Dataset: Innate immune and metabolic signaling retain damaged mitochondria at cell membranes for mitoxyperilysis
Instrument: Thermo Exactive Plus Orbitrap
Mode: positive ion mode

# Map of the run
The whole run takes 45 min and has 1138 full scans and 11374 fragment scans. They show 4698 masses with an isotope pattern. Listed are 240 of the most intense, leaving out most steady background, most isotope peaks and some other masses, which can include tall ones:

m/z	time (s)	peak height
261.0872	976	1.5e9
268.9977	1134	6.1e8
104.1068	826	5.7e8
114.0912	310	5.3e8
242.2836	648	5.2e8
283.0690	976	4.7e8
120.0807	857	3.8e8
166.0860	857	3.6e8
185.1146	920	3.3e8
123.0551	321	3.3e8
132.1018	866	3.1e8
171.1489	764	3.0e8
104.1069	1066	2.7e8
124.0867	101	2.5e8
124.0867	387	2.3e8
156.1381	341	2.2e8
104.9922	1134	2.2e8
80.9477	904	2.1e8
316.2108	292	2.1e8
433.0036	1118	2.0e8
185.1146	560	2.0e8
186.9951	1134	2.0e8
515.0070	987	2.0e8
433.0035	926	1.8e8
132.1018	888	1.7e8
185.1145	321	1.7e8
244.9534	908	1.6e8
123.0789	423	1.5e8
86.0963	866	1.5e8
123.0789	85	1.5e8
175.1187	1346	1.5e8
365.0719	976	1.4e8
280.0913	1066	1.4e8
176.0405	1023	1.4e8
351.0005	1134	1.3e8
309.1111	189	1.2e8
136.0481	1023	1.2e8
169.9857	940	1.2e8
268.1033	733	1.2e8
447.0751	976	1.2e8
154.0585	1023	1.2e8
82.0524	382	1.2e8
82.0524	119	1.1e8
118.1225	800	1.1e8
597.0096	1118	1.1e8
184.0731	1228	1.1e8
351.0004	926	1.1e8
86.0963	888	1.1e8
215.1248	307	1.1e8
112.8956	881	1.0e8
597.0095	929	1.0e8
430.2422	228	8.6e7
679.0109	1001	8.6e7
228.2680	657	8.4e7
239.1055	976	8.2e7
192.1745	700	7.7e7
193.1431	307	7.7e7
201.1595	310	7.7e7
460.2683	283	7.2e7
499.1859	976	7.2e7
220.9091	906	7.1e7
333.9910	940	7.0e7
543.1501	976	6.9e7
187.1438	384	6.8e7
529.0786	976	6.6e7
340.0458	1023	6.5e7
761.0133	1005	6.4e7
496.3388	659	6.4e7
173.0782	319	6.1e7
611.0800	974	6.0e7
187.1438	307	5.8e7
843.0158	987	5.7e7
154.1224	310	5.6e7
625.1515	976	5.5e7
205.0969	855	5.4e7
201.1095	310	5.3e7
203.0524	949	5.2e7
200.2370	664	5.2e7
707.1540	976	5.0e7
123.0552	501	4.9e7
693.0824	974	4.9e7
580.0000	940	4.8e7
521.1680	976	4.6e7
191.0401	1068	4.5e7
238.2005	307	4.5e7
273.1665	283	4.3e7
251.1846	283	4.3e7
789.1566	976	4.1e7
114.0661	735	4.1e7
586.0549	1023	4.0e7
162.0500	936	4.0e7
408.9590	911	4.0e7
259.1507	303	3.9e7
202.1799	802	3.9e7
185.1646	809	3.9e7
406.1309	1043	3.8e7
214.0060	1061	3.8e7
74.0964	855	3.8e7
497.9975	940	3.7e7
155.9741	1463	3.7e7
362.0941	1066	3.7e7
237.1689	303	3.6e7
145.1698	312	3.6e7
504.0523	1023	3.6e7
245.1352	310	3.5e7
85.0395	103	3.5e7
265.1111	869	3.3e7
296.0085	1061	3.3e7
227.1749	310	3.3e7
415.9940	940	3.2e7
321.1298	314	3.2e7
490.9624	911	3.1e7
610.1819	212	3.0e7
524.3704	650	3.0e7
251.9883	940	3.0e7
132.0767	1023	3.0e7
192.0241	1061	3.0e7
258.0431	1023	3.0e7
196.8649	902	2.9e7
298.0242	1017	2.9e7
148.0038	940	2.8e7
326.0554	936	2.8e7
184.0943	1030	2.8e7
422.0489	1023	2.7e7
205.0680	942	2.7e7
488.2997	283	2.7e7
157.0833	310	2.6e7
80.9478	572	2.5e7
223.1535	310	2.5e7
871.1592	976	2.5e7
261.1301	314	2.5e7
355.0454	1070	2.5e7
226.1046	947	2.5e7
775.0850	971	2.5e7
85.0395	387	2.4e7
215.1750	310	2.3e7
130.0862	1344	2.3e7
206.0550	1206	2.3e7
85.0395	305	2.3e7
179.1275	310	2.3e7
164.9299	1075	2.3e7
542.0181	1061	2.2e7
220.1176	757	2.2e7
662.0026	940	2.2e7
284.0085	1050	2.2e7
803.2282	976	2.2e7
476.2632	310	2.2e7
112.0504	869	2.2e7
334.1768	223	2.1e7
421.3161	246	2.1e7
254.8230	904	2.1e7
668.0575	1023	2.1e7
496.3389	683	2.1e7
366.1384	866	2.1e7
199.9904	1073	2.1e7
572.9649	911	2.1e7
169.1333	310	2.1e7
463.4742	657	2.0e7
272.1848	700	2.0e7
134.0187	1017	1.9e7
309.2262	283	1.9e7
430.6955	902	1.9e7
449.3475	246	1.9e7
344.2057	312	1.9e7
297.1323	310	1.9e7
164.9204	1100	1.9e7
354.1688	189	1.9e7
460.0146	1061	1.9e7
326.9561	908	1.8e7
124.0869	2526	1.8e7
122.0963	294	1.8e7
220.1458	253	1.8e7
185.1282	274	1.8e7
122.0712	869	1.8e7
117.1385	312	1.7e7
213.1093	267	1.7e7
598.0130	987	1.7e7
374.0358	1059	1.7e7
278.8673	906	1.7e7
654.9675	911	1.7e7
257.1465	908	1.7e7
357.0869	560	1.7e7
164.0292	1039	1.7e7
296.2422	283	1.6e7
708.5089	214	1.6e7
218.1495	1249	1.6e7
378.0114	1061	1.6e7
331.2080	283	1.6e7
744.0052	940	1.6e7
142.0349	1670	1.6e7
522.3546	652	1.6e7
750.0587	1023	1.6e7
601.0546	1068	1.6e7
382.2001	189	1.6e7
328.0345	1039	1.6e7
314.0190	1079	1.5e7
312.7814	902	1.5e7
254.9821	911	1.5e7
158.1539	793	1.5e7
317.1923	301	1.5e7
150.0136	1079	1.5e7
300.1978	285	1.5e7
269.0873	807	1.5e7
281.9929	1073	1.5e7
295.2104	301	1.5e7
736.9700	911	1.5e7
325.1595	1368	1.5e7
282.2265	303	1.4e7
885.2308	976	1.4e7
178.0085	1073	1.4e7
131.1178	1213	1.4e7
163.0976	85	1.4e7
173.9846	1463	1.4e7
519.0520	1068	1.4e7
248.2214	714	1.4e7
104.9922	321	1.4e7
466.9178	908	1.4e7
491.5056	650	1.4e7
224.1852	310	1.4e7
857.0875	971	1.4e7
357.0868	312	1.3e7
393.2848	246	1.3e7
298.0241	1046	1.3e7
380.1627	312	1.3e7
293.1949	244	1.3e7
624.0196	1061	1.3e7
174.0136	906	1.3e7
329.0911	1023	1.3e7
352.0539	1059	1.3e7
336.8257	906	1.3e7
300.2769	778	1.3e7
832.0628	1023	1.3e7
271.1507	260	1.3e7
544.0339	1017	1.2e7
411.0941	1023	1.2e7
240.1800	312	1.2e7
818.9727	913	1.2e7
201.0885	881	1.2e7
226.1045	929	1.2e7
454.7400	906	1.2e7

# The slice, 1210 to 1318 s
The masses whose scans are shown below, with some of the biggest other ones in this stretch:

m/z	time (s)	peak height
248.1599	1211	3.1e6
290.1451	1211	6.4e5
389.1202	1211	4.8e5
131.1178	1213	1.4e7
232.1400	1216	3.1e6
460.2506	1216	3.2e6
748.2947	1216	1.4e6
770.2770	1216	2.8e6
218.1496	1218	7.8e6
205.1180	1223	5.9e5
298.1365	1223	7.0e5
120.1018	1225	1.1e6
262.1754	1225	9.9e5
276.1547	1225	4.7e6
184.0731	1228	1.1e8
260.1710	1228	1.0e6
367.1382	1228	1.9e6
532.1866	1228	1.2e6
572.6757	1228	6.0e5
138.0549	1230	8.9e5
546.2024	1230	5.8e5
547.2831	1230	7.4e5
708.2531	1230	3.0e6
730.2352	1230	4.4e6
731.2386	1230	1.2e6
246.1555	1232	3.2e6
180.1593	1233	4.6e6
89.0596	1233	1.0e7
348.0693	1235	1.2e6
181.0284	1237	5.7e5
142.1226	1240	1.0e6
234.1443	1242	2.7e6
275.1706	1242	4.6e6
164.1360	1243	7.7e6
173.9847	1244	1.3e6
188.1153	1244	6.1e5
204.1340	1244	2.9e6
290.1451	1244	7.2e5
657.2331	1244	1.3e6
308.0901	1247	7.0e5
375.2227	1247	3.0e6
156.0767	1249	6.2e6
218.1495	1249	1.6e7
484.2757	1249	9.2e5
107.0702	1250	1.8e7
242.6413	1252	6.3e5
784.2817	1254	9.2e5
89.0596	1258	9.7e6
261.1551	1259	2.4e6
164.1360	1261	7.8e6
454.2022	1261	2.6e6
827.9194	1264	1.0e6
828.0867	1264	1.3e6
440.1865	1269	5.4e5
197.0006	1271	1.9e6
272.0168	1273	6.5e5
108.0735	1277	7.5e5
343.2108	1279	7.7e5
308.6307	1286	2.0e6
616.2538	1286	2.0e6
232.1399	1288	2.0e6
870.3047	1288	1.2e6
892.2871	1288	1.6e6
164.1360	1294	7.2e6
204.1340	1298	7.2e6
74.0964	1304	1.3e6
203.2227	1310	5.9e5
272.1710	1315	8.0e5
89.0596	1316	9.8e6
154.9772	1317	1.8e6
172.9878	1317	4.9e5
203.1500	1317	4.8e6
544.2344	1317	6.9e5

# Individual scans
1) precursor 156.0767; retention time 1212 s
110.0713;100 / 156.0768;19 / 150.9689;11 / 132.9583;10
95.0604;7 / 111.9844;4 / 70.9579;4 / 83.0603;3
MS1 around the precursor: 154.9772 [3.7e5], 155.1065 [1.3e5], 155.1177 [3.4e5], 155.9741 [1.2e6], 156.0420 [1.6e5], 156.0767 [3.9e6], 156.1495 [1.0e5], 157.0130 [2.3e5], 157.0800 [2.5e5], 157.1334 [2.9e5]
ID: Tentatively histidine, NC(Cc1c[nH]cn1)C(=O)O (C6H9N3O2, [M+H]+). Estimated probability 0.67.
Assigned peaks: 95.0604 C5H7N2+; 110.0713 C5H8N3+; 156.0768 C6H10N3O2+ (precursor)
Chance of each structure for C6H9N3O2 [M+H]+: 0.67 histidine, NC(Cc1c[nH]cn1)C(=O)O; 0.33 other

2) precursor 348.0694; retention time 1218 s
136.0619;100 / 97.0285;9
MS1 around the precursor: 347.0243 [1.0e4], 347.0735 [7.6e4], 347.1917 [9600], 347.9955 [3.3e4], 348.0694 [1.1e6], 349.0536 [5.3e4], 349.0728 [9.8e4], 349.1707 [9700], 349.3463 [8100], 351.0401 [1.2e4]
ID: [M+H]+ of C10H14N5O7P; probably adenosine 5'-monophosphate, Nc1ncnc2c1ncn2C1OC(COP(=O)(O)O)C(O)C1O or a near isomer. Estimated probability 0.81.
Assigned peaks: 97.0285 C5H5O2+; 136.0619 C5H6N5+
Chance of each structure for C10H14N5O7P [M+H]+: 0.48 adenosine 5'-monophosphate, Nc1ncnc2c1ncn2C1OC(COP(=O)(O)O)C(O)C1O; 0.14 2'-Adenylic acid, Nc1ncnc2c1ncn2C1OC(CO)C(O)C1OP(=O)(O)O; 0.04 3'-AMP, Nc1ncnc2c1ncn2C1OC(CO)C(OP(=O)(O)O)C1O; 0.34 other

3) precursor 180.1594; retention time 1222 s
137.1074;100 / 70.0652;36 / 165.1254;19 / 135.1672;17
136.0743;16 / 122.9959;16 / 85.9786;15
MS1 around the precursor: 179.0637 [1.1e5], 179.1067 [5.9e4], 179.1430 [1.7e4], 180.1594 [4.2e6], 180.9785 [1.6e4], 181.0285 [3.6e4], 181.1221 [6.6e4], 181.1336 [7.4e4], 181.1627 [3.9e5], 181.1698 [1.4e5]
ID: Not annotated.

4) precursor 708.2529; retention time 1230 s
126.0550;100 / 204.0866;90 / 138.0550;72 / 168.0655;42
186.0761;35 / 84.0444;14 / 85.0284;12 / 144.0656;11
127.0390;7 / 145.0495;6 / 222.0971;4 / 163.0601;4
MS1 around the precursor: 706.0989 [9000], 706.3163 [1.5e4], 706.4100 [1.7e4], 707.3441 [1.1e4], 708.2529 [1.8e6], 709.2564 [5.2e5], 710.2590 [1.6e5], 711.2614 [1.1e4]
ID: Tentatively (a-mannosyl)2-b-mannosyl-N-acetylglucosamine, CC(=O)NC1C(O)OC(CO)C(OC2OC(CO)C(O)C(OC3OC(CO)C(O)C(OC4OC(CO)C(O)C(O)C4O)C3O)C2O)C1O or a related isomer (C26H45NO21, [M+H]+). Estimated probability 0.53. Likely class: Organooxygen compounds.
Assigned peaks: 84.0444 C4H6NO+; 85.0284 C4H5O2+; 126.0550 C6H8NO2+; 127.0390 C6H7O3+; 138.0550 C7H8NO2+; 144.0656 C6H10NO3+; 145.0495 C6H9O4+; 168.0655 C8H10NO3+; 186.0761 C8H12NO4+; 204.0866 C8H14NO5+

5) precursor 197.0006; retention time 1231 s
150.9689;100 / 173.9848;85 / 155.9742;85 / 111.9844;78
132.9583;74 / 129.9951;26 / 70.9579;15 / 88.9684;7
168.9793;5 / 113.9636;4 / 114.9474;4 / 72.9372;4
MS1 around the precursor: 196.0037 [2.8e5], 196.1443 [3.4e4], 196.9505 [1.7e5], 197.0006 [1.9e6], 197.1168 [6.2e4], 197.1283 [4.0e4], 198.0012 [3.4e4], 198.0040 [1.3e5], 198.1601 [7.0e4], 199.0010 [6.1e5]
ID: Reads as inorganic or metal-containing ion. Estimated probability 0.80.

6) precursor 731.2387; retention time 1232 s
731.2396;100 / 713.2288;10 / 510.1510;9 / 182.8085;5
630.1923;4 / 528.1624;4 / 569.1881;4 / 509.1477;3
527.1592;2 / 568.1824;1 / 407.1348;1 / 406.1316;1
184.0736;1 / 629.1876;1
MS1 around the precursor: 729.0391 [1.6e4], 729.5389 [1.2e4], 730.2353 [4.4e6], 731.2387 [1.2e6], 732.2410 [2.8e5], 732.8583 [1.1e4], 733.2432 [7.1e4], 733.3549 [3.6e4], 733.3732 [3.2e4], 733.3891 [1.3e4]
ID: The ion is C26H45NNaO21+. The selected precursor is its M+1 isotope peak.

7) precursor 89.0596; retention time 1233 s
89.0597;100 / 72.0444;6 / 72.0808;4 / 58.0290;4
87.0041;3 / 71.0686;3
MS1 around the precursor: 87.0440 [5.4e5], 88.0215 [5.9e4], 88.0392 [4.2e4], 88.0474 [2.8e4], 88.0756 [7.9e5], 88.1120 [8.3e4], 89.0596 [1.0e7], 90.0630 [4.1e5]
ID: Best ion formula, uncertain: C4H9O2+. Another ion of the same compound would help confirm this.

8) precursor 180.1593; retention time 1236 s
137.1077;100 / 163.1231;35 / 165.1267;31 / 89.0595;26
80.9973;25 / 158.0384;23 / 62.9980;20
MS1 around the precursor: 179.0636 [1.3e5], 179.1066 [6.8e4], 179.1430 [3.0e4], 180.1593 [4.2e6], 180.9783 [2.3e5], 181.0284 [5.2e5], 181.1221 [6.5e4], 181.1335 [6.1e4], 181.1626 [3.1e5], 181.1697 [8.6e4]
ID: No confident match or formula.

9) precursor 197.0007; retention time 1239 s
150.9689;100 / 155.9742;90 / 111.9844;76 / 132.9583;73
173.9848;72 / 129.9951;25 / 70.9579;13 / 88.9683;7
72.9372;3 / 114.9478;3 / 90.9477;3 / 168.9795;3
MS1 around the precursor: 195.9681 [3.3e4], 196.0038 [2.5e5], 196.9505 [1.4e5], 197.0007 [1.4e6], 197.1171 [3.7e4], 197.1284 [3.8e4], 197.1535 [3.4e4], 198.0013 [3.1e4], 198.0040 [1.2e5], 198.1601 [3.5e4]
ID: Reads as inorganic or metal-containing ion. Estimated probability 0.80.

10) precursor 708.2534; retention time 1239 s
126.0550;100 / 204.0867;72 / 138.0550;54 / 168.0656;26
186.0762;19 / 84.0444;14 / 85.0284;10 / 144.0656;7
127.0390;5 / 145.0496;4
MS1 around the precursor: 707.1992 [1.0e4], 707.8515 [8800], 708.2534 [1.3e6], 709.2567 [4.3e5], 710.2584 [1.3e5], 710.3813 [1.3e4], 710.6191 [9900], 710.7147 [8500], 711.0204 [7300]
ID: Tentatively (a-mannosyl)2-b-mannosyl-N-acetylglucosamine, CC(=O)NC1C(O)OC(CO)C(OC2OC(CO)C(O)C(OC3OC(CO)C(O)C(OC4OC(CO)C(O)C(O)C4O)C3O)C2O)C1O or a related isomer (C26H45NO21, [M+H]+). Estimated probability 0.53.
Assigned peaks: 84.0444 C4H6NO+; 85.0284 C4H5O2+; 126.0550 C6H8NO2+; 127.0390 C6H7O3+; 138.0550 C7H8NO2+; 144.0656 C6H10NO3+; 168.0656 C8H10NO3+; 186.0762 C8H12NO4+; 204.0867 C8H14NO5+

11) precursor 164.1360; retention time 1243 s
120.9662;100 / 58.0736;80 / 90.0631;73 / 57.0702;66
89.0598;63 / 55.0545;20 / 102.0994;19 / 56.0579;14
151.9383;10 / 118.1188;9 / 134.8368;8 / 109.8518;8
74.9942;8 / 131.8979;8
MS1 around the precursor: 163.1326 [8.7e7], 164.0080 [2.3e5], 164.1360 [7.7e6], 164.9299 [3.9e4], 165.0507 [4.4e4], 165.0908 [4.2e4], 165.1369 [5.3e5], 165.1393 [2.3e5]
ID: Unknown.

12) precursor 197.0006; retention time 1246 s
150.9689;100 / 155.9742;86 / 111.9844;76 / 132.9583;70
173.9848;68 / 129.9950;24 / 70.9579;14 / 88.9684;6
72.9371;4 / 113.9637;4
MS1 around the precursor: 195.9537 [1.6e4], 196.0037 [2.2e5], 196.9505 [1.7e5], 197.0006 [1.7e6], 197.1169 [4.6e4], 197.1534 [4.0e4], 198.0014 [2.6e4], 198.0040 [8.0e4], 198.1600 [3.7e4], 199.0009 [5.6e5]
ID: Reads as inorganic or metal-containing ion. Estimated probability 0.80.

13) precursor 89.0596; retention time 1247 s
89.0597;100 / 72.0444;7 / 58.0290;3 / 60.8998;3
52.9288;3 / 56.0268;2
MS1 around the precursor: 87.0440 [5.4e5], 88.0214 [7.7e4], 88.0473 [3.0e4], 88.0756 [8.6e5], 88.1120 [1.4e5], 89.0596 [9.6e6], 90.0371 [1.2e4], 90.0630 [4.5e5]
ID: Best ion formula, uncertain: C4H9O2+. Another ion of the same compound would help confirm this.

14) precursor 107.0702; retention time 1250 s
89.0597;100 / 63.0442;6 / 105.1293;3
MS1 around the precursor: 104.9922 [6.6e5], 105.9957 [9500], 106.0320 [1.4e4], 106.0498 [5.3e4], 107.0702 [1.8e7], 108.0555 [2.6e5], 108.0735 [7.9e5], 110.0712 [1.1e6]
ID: [M+H]+ of C4H10O3, probably Diethylene glycol, OCCOCCO. Estimated probability 0.70. Likely class: Organooxygen compounds.
Assigned peaks: 63.0442 C2H7O2+; 89.0597 C4H9O2+
Chance of each structure for C4H10O3 [M+H]+: 0.70 Diethylene glycol, OCCOCCO; 0.30 other

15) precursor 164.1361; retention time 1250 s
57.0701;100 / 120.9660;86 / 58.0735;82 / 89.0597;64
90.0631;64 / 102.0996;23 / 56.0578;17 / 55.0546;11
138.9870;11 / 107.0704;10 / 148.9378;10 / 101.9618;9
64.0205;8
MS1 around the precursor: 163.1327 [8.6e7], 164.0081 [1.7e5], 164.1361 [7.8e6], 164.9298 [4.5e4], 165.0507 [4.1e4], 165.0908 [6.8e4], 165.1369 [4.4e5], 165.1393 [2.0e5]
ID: Unknown.

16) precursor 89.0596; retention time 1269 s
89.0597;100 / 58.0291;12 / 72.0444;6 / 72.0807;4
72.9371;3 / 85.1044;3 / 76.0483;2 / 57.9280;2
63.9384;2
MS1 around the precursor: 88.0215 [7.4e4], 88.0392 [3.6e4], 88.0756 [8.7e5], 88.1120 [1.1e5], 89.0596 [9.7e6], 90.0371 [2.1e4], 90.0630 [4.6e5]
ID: Best ion formula, uncertain: C4H9O2+. Another ion of the same compound would help confirm this.

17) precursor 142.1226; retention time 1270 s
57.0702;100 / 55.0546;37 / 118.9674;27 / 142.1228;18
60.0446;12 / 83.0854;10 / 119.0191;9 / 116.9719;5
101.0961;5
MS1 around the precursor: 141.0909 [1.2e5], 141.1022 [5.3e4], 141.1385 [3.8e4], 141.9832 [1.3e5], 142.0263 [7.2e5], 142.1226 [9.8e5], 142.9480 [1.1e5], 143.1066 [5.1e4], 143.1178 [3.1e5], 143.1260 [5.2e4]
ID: Best ion formula, uncertain: C8H16NO+. Estimated probability 0.80.
Assigned peaks: 55.0546 C4H7+; 57.0702 C4H9+; 60.0446 C2H6NO+; 83.0854 C6H11+; 101.0961 C6H13O+; 142.1228 C8H16NO+ (precursor)

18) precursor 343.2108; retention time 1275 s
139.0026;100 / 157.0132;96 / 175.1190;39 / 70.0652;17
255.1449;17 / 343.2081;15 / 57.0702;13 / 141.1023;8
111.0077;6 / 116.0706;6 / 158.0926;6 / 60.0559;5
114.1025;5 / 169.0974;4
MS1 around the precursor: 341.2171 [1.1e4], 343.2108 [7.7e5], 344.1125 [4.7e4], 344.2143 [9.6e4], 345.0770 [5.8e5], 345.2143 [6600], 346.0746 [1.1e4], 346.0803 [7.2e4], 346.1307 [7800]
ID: By mass alone: 158.0926 C6H12N3O2+, 157.0132 C6H5O5+, 141.1023 C7H13N2O+, 116.0706 C5H10NO2+, 111.0077 C5H3O3+, 70.0652 C4H8N+, 57.0702 C4H9+.

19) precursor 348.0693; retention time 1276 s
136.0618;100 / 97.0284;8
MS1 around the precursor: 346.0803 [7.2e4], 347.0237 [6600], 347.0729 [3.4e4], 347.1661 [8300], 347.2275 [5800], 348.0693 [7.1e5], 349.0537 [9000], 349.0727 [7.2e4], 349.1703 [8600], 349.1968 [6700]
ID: Tentatively adenosine 5'-monophosphate, Nc1ncnc2c1ncn2C1OC(COP(=O)(O)O)C(O)C1O or a related isomer (C10H14N5O7P, [M+H]+). A better scan would help confirm this. Estimated probability 0.66.
Assigned peaks: 97.0284 C5H5O2+; 136.0618 C5H6N5+
Chance of each structure for C10H14N5O7P [M+H]+: 0.44 adenosine 5'-monophosphate, Nc1ncnc2c1ncn2C1OC(COP(=O)(O)O)C(O)C1O; 0.12 2'-Adenylic acid, Nc1ncnc2c1ncn2C1OC(CO)C(O)C1OP(=O)(O)O; 0.04 3'-AMP, Nc1ncnc2c1ncn2C1OC(CO)C(OP(=O)(O)O)C1O; 0.03 Alpha-adenosine monophosphate, Nc1ncnc2ncn(C3OC(COP(=O)(O)O)C(O)C3O)c12; 0.37 other

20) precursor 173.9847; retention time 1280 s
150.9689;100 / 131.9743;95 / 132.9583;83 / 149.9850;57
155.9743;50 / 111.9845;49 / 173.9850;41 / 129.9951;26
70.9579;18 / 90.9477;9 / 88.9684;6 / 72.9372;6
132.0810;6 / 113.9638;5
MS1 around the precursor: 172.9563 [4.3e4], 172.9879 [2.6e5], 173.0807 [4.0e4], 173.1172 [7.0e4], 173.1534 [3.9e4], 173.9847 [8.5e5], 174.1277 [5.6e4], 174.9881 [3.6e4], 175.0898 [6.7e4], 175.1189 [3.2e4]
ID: Reads as inorganic or metal-containing ion. Estimated probability 0.80.

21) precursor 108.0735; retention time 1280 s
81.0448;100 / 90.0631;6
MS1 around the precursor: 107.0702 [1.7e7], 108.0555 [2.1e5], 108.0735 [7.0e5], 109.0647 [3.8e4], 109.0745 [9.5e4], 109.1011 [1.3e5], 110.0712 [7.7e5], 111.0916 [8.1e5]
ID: Best ion formula, uncertain: C4H11O3+. The selected precursor is its M+1 isotope peak.

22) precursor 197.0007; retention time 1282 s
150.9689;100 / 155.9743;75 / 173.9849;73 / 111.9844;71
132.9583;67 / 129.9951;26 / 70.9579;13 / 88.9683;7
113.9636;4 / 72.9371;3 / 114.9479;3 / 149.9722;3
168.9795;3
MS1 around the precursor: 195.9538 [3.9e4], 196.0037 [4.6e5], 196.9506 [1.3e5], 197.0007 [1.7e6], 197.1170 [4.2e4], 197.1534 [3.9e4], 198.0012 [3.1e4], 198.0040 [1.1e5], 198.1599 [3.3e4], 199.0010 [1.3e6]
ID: Reads as inorganic or metal-containing ion. Estimated probability 0.80.

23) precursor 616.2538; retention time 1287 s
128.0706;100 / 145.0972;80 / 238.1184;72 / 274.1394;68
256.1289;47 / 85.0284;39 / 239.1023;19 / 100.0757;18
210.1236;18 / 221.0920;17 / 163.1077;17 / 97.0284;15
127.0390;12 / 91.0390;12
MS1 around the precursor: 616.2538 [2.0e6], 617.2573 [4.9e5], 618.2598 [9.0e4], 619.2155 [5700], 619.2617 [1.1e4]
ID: Best ion formula, uncertain: C23H42N3O16+. Estimated probability 0.54.
Assigned peaks: 85.0284 C4H5O2+; 91.0390 C3H7O3+; 97.0284 C5H5O2+; 100.0757 C5H10NO+; 127.0390 C6H7O3+; 128.0706 C6H10NO2+; 145.0972 C6H13N2O2+; 163.1077 C6H15N2O3+; 210.1236 C10H16N3O2+; 221.0920 C11H13N2O3+; 238.1184 C11H16N3O3+; 239.1023 C11H15N2O4+; 256.1289 C11H18N3O4+; 274.1394 C11H20N3O5+

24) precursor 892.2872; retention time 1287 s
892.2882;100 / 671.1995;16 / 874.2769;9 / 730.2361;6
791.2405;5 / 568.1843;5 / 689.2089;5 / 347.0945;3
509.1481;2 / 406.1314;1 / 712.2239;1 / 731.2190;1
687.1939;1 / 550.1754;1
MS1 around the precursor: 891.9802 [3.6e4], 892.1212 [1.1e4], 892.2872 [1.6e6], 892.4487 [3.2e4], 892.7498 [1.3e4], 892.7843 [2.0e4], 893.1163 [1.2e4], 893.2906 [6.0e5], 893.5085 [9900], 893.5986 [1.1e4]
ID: Likely formula C32H55NO26 ([M+Na]+, ion C32H55NNaO26+). Estimated probability 0.97. Likely class: Organooxygen compounds.
Assigned peaks: 347.0945 C12H20NaO10+; 406.1314 C14H25NNaO11+; 509.1481 C18H30NaO15+; 568.1843 C20H35NNaO16+; 671.1995 C24H40NaO20+; 687.1939 C24H40NaO21+; 689.2089 C24H42NaO21+; 730.2361 C26H45NNaO21+; 731.2190 C26H44NaO22+; 791.2405 C28H48NaO24+; 874.2769 C32H53NNaO25+; 892.2882 C32H55NNaO26+ (precursor)
Chance of each structure for C32H55NO26 [M+Na]+: 0.18 Man4GlcNAc-IV, CC(=O)NC1C(O)OC(CO)C(OC2OC(COC3OC(CO)C(O)C(O)C3O)C(O)C(OC3OC(CO)C(O)C(O)C3OC3OC(CO)C(O)C(O)C3O)C2O)C1O; 0.12 CC(=O)NC1C(O)OC(CO)C(OC2OC(COC3OC(CO)C(O)C(O)C3OC3OC(CO)C(O)C(O)C3OC3OC(CO)C(O)C(O)C3O)C(O)C(O)C2O)C1O; 0.10 Man4GlcNAc-II, CC(=O)NC1C(O)OC(CO)C(OC2OC(COC3OC(COC4OC(CO)C(O)C(O)C4O)C(O)C(O)C3O)C(O)C(OC3OC(CO)C(O)C(O)C3O)C2O)C1O; 0.07 CC(=O)NC1C(O)OC(COC2OC(CO)C(OC3OC(CO)C(O)C(O)C3O)C(O)C2O)C(OC2OC(CO)C(O)C(O)C2OC2OC(CO)C(O)C(O)C2O)C1O; 0.53 other

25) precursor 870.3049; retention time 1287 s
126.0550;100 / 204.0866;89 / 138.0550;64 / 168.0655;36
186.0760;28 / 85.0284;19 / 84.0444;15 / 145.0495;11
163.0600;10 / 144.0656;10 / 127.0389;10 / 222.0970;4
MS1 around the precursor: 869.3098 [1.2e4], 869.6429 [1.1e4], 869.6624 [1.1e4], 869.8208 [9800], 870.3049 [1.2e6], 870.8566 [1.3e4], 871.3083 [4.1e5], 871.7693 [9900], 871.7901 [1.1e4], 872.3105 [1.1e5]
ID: Comes out with scan 24, and the two masses fit one molecule, C32H55NO26, as [M+Na]+ there and [M+H]+ here. Tentatively CC(=O)NC1C(OC2C(CO)OC(OC3C(O)C(O)OC(CO)C3OC3OC(CO)C(O)C(O)C3O)C(O)C2OC2OC(CO)C(O)C(O)C2O)OC(CO)C(O)C1O or a related isomer (C32H55NO26, [M+H]+). Estimated probability 0.52.
Assigned peaks: 84.0444 C4H6NO+; 85.0284 C4H5O2+; 126.0550 C6H8NO2+; 127.0389 C6H7O3+; 138.0550 C7H8NO2+; 144.0656 C6H10NO3+; 145.0495 C6H9O4+; 163.0600 C6H11O5+; 168.0655 C8H10NO3+; 186.0760 C8H12NO4+; 204.0866 C8H14NO5+

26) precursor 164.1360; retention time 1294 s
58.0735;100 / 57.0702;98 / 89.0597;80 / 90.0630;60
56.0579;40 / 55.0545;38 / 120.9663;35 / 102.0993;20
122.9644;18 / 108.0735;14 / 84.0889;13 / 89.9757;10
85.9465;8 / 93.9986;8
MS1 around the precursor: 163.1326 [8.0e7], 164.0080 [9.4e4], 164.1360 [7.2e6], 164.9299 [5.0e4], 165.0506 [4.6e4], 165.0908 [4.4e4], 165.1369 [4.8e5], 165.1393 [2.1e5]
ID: Precursor loses C4H8 to 108.0735.

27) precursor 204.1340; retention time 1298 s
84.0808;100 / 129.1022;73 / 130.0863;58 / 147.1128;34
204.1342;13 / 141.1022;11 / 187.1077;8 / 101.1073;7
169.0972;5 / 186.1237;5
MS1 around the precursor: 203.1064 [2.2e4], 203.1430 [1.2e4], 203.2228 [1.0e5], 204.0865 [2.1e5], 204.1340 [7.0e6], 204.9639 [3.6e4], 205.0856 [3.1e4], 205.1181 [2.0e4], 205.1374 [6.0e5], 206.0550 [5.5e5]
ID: Tentatively GK dipeptide, NCCCCC(NC(=O)CN)C(=O)O or a related isomer (C8H17N3O3, [M+H]+). Estimated probability 0.51.
Assigned peaks: 84.0808 C5H10N+; 101.1073 C5H13N2+; 129.1022 C6H13N2O+; 130.0863 C6H12NO2+; 141.1022 C7H13N2O+; 147.1128 C6H15N2O2+; 169.0972 C8H13N2O2+; 186.1237 C8H16N3O2+; 187.1077 C8H15N2O3+; 204.1342 C8H18N3O3+ (precursor)

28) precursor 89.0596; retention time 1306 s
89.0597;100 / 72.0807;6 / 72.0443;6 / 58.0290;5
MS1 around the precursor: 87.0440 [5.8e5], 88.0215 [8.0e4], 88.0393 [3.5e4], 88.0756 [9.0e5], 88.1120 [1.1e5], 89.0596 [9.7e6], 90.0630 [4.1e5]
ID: Best ion formula, uncertain: C4H9O2+. Possibly formed in the source.

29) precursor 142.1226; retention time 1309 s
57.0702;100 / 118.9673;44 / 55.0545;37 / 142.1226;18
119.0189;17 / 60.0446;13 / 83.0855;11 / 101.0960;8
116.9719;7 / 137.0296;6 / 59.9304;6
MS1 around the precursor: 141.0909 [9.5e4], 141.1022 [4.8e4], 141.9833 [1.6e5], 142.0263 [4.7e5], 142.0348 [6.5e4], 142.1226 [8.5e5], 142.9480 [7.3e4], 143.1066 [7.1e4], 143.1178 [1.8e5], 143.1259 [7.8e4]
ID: Best ion formula, uncertain: C8H16NO+. Estimated probability 0.80.
Assigned peaks: 55.0545 C4H7+; 57.0702 C4H9+; 60.0446 C2H6NO+; 83.0855 C6H11+; 101.0960 C6H13O+; 142.1226 C8H16NO+ (precursor)

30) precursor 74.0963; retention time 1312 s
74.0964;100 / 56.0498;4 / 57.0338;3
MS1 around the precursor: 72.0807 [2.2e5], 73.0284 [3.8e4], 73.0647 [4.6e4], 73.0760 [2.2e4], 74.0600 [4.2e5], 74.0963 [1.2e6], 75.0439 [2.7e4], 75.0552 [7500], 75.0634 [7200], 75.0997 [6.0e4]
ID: The ion is C4H12N+.

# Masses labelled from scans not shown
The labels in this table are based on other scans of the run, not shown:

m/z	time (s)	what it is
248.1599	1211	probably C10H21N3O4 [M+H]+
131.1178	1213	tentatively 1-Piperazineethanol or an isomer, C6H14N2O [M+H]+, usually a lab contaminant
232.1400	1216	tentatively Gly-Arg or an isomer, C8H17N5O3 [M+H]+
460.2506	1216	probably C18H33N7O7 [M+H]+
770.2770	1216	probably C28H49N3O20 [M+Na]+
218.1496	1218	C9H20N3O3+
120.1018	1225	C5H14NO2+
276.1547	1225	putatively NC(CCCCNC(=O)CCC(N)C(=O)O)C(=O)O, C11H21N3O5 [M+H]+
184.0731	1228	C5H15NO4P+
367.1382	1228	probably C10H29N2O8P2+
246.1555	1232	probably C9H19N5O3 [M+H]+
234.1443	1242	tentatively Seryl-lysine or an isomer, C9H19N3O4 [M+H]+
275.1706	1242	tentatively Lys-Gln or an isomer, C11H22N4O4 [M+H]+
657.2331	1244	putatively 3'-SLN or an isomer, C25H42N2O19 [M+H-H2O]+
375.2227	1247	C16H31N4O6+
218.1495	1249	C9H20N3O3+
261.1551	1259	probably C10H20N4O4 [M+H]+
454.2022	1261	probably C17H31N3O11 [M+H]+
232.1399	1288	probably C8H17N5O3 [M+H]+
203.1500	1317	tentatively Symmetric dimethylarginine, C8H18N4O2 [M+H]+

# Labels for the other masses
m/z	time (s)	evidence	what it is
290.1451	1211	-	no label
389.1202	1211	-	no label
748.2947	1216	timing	probably [M+H]+ of the molecule that gives 770.2770 (C28H49N3O20)
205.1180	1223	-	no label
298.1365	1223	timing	probably [M+Na]+ of the molecule that gives 276.1547 (putatively NC(CCCCNC(=O)CCC(N)C(=O)O)C(=O)O)
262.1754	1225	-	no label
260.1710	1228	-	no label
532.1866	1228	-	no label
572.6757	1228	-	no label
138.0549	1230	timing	probably an in-source fragment of the molecule that gives 708.2531 (tentatively (a-mannosyl)2-b-mannosyl-N-acetylglucosamine or an isomer)
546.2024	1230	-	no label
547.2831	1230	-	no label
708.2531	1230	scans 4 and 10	tentatively (a-mannosyl)2-b-mannosyl-N-acetylglucosamine or an isomer, C26H45NO21 [M+H]+
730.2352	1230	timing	probably [M+Na]+ of the molecule that gives 708.2531 (tentatively (a-mannosyl)2-b-mannosyl-N-acetylglucosamine or an isomer)
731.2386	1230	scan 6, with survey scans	probably an isotope peak of 730.2352
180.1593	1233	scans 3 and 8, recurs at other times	no label (perhaps background, or a peak's tail)
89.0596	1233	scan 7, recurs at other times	tentatively C4H9O2+ (perhaps background, or a peak's tail)
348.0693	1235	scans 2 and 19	likely adenosine 5'-monophosphate or an isomer, C10H14N5O7P [M+H]+
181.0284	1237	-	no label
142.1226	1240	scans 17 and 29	tentatively C8H16NO+
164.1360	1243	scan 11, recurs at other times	no label (perhaps background, or a peak's tail)
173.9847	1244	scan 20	probably an inorganic or metal-containing ion
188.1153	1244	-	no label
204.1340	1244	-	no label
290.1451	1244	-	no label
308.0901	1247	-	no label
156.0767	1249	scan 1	tentatively histidine, C6H9N3O2 [M+H]+
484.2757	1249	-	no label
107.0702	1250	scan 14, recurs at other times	likely Diethylene glycol, C4H10O3 [M+H]+, usually a lab contaminant (perhaps background, or a peak's tail)
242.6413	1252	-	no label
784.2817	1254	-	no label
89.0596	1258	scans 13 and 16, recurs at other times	tentatively C4H9O2+ (perhaps background, or a peak's tail)
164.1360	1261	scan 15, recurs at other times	no label (perhaps background, or a peak's tail)
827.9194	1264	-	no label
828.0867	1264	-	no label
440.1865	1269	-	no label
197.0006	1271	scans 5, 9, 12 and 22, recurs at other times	probably an inorganic or metal-containing ion (perhaps background, or a peak's tail)
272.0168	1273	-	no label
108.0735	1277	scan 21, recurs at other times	perhaps an isotope peak of C4H11O3+ (perhaps background, or a peak's tail)
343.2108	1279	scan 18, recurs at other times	no label (perhaps background, or a peak's tail)
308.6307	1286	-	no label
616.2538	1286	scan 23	tentatively C23H42N3O16+
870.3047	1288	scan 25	tentatively CC(=O)NC1C(OC2C(CO)OC(OC3C(O)C(O)OC(CO)C3OC3OC(CO)C(O)C(O)C3O)C(O)C2OC2OC(CO)C(O)C(O)C2O)OC(CO)C(O)C1O or an isomer, C32H55NO26 [M+H]+
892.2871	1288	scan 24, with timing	probably [M+Na]+ of the molecule that gives 870.3047 (C32H55NO26)
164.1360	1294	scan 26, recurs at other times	no label (perhaps background, or a peak's tail)
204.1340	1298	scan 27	tentatively GK dipeptide or an isomer, C8H17N3O3 [M+H]+
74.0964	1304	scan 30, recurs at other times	probably C4H12N+ (perhaps background, or a peak's tail)
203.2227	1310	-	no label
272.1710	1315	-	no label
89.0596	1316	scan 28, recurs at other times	tentatively C4H9O2+ (perhaps background, or a peak's tail)
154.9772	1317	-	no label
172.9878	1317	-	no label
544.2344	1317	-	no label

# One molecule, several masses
- At 1216 s, 2 masses probably come from one molecule, C28H49N3O20: 770.2770 [M+Na]+ and 748.2947 [M+H]+.
- At 1225 s, 2 masses probably come from one molecule, putatively NC(CCCCNC(=O)CCC(N)C(=O)O)C(=O)O (C11H21N3O5): 276.1547 [M+H]+ and 298.1365 [M+Na]+.
- At 1230 s, 3 masses probably come from one molecule, tentatively (a-mannosyl)2-b-mannosyl-N-acetylglucosamine or an isomer (C26H45NO21): 708.2531 [M+H]+, 730.2352 [M+Na]+ and 138.0549 fragment.
- At 1288 s, 2 masses probably come from one molecule, tentatively CC(=O)NC1C(OC2C(CO)OC(OC3C(O)C(O)OC(CO)C3OC3OC(CO)C(O)C(O)C3O)C(O)C2OC2OC(CO)C(O)C(O)C2O)OC(CO)C(O)C1O or an isomer (C32H55NO26): 870.3047 [M+H]+ and 892.2871 [M+Na]+.